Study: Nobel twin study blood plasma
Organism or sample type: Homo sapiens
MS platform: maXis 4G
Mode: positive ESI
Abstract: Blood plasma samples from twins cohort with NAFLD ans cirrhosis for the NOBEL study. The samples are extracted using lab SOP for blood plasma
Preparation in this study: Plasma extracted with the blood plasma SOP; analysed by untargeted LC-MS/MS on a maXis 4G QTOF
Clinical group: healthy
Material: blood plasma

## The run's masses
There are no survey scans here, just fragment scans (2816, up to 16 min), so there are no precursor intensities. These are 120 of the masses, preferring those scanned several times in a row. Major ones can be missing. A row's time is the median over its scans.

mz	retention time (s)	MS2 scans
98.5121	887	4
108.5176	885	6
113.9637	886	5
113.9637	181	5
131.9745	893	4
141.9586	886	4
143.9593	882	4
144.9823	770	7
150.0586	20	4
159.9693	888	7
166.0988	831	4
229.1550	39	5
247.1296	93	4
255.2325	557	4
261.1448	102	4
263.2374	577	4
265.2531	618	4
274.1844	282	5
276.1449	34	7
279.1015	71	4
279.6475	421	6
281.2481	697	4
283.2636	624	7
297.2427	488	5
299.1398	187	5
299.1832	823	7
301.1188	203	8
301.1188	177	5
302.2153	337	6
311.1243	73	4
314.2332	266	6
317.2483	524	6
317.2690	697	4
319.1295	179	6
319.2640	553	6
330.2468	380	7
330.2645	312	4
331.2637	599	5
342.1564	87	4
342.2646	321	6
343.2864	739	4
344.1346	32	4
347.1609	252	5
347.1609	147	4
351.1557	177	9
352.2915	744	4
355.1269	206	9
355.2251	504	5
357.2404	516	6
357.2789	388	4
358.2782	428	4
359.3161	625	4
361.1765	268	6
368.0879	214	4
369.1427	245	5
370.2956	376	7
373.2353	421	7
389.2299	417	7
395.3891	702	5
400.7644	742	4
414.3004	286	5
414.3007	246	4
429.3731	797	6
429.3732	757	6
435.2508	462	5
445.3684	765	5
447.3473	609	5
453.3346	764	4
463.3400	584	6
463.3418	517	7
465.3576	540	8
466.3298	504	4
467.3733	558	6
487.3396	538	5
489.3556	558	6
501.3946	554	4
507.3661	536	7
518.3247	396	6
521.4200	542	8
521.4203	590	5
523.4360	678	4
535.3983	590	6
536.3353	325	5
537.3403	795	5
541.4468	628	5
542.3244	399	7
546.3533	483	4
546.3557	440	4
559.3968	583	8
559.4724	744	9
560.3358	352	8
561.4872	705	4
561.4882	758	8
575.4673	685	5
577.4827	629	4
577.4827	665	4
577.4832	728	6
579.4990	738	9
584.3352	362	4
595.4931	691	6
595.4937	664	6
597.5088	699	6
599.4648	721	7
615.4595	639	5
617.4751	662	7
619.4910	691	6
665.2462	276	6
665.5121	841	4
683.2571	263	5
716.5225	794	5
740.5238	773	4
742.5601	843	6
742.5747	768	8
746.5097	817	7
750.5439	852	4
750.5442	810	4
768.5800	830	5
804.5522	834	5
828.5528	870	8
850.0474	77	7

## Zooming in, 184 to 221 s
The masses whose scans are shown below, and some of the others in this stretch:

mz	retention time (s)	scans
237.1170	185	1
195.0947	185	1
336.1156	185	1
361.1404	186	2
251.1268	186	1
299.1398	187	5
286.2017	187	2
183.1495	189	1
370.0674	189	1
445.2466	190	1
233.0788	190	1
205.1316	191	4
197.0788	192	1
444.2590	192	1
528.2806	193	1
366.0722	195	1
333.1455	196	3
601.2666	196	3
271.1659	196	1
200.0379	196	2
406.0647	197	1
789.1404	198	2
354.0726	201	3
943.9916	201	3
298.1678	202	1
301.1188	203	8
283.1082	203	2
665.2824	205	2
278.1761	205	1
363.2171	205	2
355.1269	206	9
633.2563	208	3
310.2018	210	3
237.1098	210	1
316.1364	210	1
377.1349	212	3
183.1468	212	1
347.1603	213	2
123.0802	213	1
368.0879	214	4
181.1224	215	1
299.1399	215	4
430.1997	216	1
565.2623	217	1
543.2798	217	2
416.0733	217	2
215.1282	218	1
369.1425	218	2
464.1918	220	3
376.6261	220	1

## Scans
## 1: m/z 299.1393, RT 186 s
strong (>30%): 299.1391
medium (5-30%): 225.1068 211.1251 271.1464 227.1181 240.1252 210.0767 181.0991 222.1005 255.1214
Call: Ion formula probably C17H19N2O3+.

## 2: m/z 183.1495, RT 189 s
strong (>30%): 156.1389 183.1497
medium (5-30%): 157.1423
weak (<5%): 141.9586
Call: C10H19N2O+; most likely C10H18N2O as [M+H]+. No structure assigned. This scan alone may not settle the call. Confidence 0.91.
Peak formulas, by exact mass: m/z 183.1497 precursor; m/z 156.1389 C9H18NO+ (HCN lost)

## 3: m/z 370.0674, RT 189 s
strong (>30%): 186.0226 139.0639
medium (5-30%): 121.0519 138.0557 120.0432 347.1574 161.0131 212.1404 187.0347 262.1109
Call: Ion formula probably C15H14F2N3O4S+. Confidence 0.57.
Peak formulas, by exact mass: m/z 121.0519 C7H7NO+•

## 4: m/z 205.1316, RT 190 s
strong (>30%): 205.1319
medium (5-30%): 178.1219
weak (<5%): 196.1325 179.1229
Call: Comes out with scan 2, and together they fit one molecule, C10H18N2O, as [M+H]+ there and [M+Na]+ here. The ion is then C10H18N2NaO+.

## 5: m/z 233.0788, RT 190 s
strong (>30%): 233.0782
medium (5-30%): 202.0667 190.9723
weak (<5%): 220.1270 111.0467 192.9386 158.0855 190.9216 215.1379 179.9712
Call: Ion formula probably C11H14NaO4+. This ion alone may not settle the call.

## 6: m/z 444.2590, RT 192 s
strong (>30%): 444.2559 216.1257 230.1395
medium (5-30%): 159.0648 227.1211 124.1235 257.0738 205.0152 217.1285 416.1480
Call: Unknown.

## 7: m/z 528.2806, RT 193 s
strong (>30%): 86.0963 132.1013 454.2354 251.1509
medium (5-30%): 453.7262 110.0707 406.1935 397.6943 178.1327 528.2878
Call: By mass alone: 110.0707 C5H8N3+, 86.0963 C5H12N+.

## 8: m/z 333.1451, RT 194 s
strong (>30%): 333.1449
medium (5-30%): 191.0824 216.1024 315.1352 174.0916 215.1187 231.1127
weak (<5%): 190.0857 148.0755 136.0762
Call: C17H21N2O5+; most likely C17H20N2O5 as [M+H]+. No structure assigned. Confidence 0.87.
Peak formulas, by exact mass: m/z 333.1449 precursor; m/z 315.1352 C17H19N2O4+ (H2O lost); m/z 231.1127 C13H15N2O2+; m/z 216.1024 C13H14NO2+; m/z 215.1187 C13H15N2O+; m/z 191.0824 C10H11N2O2+; m/z 190.0857 C11H12NO2+; m/z 174.0916 C11H12NO+; m/z 148.0755 C9H10NO+; m/z 136.0762 C8H10NO+

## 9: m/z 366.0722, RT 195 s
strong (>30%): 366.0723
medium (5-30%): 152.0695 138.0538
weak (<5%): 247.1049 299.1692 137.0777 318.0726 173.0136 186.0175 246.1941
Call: Ion formula probably C16H14F2N3O3S+. This ion alone may not settle the call.

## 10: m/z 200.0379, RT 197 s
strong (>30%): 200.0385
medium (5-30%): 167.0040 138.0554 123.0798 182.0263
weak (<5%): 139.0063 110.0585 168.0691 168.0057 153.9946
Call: C8H10NO3S+; most likely C8H9NO3S as [M+H]+. No structure assigned. Confidence 0.82.
Peak formulas, by exact mass: m/z 200.0385 precursor; m/z 182.0263 C8H8NO2S+ (H2O lost); m/z 167.0040 C7H5NO2S+•; m/z 138.0554 C7H8NO2+ (CH2OS lost)
Candidates for C8H9NO3S [M+H]+, with the chance of each: 7% 5-amino-2-hydroxy-3-methylsulfanylbenzoic acid, CSc1cc(N)cc(C(=O)O)c1O; 3% Nc1ccc(SCC(=O)O)cc1O (in silico); 90% none of these

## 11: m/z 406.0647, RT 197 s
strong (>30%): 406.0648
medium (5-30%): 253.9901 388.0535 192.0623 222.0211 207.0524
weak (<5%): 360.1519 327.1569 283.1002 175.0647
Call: Likely Pantoprazole, COc1ccnc(CS(=O)c2nc3cc(OC(F)F)ccc3[nH]2)c1OC (C16H15F2N3O4S, [M+Na]+). Confidence 0.78. Class: Benzimidazoles.
Peak formulas, by exact mass: m/z 406.0648 precursor; m/z 388.0535 C16H13F2N3NaO3S+ (H2O lost); m/z 207.0524 C11H8N2NaO+
Candidates for C16H15F2N3O4S [M+Na]+, with the chance of each: 78% Pantoprazole, COc1ccnc(CS(=O)c2nc3cc(OC(F)F)ccc3[nH]2)c1OC; 5% COc1ccnc(CS(=O)c2nc3ccc(C(O)(F)F)cc3[nH]2)c1OC; 17% none of these

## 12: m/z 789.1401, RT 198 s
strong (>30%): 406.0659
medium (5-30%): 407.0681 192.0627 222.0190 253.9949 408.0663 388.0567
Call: Appears at about the same time as scan 11, and the two masses fit one molecule, C16H15F2N3O4S, as [M+Na]+ there and [2M+Na]+ here. The ion is then C32H30F4N6NaO8S2+.

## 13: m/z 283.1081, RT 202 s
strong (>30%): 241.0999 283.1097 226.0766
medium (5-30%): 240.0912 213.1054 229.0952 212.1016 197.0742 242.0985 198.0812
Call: Not annotated.

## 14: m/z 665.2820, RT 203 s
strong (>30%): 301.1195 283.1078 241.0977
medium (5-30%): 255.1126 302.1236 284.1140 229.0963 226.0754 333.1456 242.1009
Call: The ion is C34H41N4O10+. Confidence 0.91.
Peak formulas, by exact mass: m/z 333.1456 C17H21N2O5+; m/z 301.1195 C16H17N2O4+; m/z 283.1078 C16H15N2O3+; m/z 255.1126 C15H15N2O2+; m/z 241.0977 C14H13N2O2+; m/z 229.0963 C13H13N2O2+

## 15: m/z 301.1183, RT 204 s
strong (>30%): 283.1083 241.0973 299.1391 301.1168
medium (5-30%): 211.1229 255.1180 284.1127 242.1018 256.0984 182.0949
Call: The ion is C16H17N2O4+.

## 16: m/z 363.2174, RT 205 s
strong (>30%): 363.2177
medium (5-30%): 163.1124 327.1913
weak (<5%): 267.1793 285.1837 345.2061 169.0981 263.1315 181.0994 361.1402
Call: C21H31O5+; most likely C21H30O5 as [M+H]+. No structure assigned.

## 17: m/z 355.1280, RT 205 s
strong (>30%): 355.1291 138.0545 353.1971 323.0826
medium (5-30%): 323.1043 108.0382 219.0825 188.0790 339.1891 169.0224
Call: Ion formula probably C17H20N2NaO5+. This scan alone may not settle the call.

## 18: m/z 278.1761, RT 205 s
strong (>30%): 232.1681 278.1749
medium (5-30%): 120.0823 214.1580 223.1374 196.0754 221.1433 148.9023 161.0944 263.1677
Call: Ion formula probably C16H24NO3+.

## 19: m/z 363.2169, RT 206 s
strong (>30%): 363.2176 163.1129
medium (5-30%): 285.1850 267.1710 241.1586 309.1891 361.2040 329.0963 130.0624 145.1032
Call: Ion formula probably C21H31O5+.

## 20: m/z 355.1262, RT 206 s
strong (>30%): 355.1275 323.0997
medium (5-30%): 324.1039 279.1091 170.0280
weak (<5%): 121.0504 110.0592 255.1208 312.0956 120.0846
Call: Ion formula probably C17H20N2NaO5+. This scan alone may not settle the call. Confidence 0.75.
Peak formulas, by exact mass: m/z 355.1275 precursor; m/z 323.0997 C16H16N2NaO4+ (CH4O lost); m/z 312.0956 C16H17NaO5+•; m/z 279.1091 C14H17NO5+•; m/z 121.0504 C4H9O4+; m/z 110.0592 C6H8NO+

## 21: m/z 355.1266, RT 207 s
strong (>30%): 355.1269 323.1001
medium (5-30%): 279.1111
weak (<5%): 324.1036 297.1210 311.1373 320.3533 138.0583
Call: C17H20N2NaO5+; most likely C17H20N2O5 as [M+Na]+. No structure assigned. This ion alone may not settle the call. Confidence 0.88.
Peak formulas, by exact mass: m/z 355.1269 precursor; m/z 323.1001 C16H16N2NaO4+ (CH4O lost); m/z 311.1373 C16H20N2NaO3+ (CO2 lost); m/z 297.1210 C15H18N2NaO3+ (C2H2O2 lost); m/z 279.1111 C15H16N2NaO2+ (C2H4O3 lost)

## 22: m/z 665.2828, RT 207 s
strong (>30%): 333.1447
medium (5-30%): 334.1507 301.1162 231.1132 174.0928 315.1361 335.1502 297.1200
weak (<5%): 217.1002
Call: Ion formula probably C34H41N4O10+. This scan alone may not settle the call. Confidence 0.88.
Peak formulas, by exact mass: m/z 333.1447 C17H21N2O5+; m/z 301.1162 C13H19NO7+•; m/z 297.1200 C12H17N4O5+; m/z 231.1132 C13H15N2O2+

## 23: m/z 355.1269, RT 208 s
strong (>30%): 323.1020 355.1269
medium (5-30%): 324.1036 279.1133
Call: The ion is C17H20N2NaO5+. This ion alone may not settle the call.

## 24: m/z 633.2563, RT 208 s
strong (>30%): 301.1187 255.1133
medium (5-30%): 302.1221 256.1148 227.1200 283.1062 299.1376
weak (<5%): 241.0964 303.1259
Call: Ion formula probably C33H37N4O9+. This spectrum alone may not be enough to confirm it. Confidence 0.63.
Peak formulas, by exact mass: m/z 301.1187 C16H17N2O4+; m/z 283.1062 C13H17NO6+•; m/z 255.1133 C15H15N2O2+; m/z 241.0964 C14H13N2O2+

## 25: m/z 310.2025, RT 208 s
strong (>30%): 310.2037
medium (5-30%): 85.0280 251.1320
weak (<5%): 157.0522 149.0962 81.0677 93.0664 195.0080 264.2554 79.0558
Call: By mass alone: 149.0962 C10H13O+, 85.0280 C4H5O2+.

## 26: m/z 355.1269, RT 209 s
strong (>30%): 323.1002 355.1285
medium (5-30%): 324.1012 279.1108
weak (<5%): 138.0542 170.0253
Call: C17H20N2NaO5+; most likely C17H20N2O5 as [M+Na]+. No structure assigned. Confidence 0.71.
Peak formulas, by exact mass: m/z 355.1285 precursor; m/z 323.1002 C16H16N2NaO4+ (CH4O lost); m/z 279.1108 C15H16N2NaO2+ (C2H4O3 lost); m/z 138.0542 C7H8NO2+

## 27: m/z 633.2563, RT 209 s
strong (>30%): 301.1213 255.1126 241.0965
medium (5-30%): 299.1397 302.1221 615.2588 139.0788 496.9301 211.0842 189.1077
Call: Ion formula probably C33H37N4O9+. This spectrum alone may not be enough to confirm it. Confidence 0.63.
Peak formulas, by exact mass: m/z 299.1397 C17H19N2O3+; m/z 255.1126 C15H15N2O2+; m/z 241.0965 C14H13N2O2+; m/z 211.0842 C10H13NO4+•

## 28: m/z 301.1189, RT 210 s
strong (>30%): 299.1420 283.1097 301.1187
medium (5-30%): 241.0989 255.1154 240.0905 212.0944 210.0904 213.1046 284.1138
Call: The ion is C16H17N2O4+. This scan alone may not settle the call.

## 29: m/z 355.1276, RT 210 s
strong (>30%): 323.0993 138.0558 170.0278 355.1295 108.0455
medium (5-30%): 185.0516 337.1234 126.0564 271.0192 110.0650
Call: Ion formula probably C17H20N2NaO5+. This scan alone may not settle the call.

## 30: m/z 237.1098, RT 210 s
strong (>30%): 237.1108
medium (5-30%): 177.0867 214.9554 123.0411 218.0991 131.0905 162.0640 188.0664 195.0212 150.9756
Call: Ion formula probably C11H18NaO4+. This scan alone may not settle the call.

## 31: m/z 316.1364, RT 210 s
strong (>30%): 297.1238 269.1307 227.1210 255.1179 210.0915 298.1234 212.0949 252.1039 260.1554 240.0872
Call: Ion formula probably C12H23NNaO7+. This spectrum alone may not be enough to confirm it. Some main peaks are unassigned, so the spectrum may be mixed.

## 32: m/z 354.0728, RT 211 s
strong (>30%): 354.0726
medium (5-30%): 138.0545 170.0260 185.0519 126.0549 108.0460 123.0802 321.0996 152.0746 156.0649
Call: [M+H]+ of C15H13F2N3O3S; best candidate, uncertain: 4'-O-Demethyl pantoprazole sulfide, COc1c(CSc2nc3ccc(OC(F)F)cc3[nH]2)[nH]ccc1=O.

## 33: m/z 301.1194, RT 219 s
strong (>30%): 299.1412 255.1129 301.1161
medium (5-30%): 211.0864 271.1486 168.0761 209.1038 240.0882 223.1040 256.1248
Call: Ion formula probably C16H17N2O4+. This scan alone may not settle the call.

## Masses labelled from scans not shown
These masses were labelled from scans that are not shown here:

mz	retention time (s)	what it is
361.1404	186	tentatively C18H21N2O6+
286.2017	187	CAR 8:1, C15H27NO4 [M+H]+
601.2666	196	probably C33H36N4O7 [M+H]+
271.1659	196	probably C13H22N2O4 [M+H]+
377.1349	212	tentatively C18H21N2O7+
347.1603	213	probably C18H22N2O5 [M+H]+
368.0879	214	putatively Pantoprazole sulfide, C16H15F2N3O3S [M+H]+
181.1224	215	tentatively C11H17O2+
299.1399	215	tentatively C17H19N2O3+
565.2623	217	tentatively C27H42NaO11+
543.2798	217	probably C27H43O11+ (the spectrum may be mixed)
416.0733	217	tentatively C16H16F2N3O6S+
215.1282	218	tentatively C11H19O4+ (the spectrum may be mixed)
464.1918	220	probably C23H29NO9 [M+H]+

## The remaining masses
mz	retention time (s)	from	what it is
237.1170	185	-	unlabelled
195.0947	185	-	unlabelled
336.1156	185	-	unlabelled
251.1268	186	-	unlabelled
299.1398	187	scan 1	tentatively C17H19N2O3+
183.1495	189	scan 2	probably C10H18N2O [M+H]+
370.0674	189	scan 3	tentatively C15H14F2N3O4S+
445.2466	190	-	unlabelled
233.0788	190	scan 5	tentatively C11H14NaO4+
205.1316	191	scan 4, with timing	probably [M+Na]+ of the molecule that gives 183.1495 (C10H18N2O)
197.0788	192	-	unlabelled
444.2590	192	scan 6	unlabelled
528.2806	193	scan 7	unlabelled
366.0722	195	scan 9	tentatively C16H14F2N3O3S+
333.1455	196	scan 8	probably C17H20N2O5 [M+H]+
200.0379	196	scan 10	probably C8H9NO3S [M+H]+
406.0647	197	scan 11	likely Pantoprazole, C16H15F2N3O4S [M+Na]+
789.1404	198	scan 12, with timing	probably [2M+Na]+ of the molecule that gives 406.0647 (likely Pantoprazole)
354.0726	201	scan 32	tentatively 4'-O-Demethyl pantoprazole sulfide, C15H13F2N3O3S [M+H]+
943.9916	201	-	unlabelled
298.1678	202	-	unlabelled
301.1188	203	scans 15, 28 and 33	probably C16H17N2O4+
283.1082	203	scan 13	unlabelled
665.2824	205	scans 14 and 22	C34H41N4O10+
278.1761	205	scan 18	tentatively C16H24NO3+
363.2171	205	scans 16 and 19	probably C21H30O5 [M+H]+
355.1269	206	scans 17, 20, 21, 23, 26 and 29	probably C17H20N2O5 [M+Na]+
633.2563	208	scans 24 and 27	tentatively C33H37N4O9+
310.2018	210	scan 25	unlabelled
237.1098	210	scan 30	tentatively C11H18NaO4+
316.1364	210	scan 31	tentatively C12H23NNaO7+ (the spectrum may be mixed)
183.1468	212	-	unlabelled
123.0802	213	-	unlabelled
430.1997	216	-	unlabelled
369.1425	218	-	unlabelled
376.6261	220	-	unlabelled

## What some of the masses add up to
- At 189 s, 2 masses probably come from one molecule, C10H18N2O: 183.1495 [M+H]+ and 205.1316 [M+Na]+.
- At 197 s, 2 masses probably come from one molecule, likely Pantoprazole (C16H15F2N3O4S): 406.0647 [M+Na]+ and 789.1404 [2M+Na]+.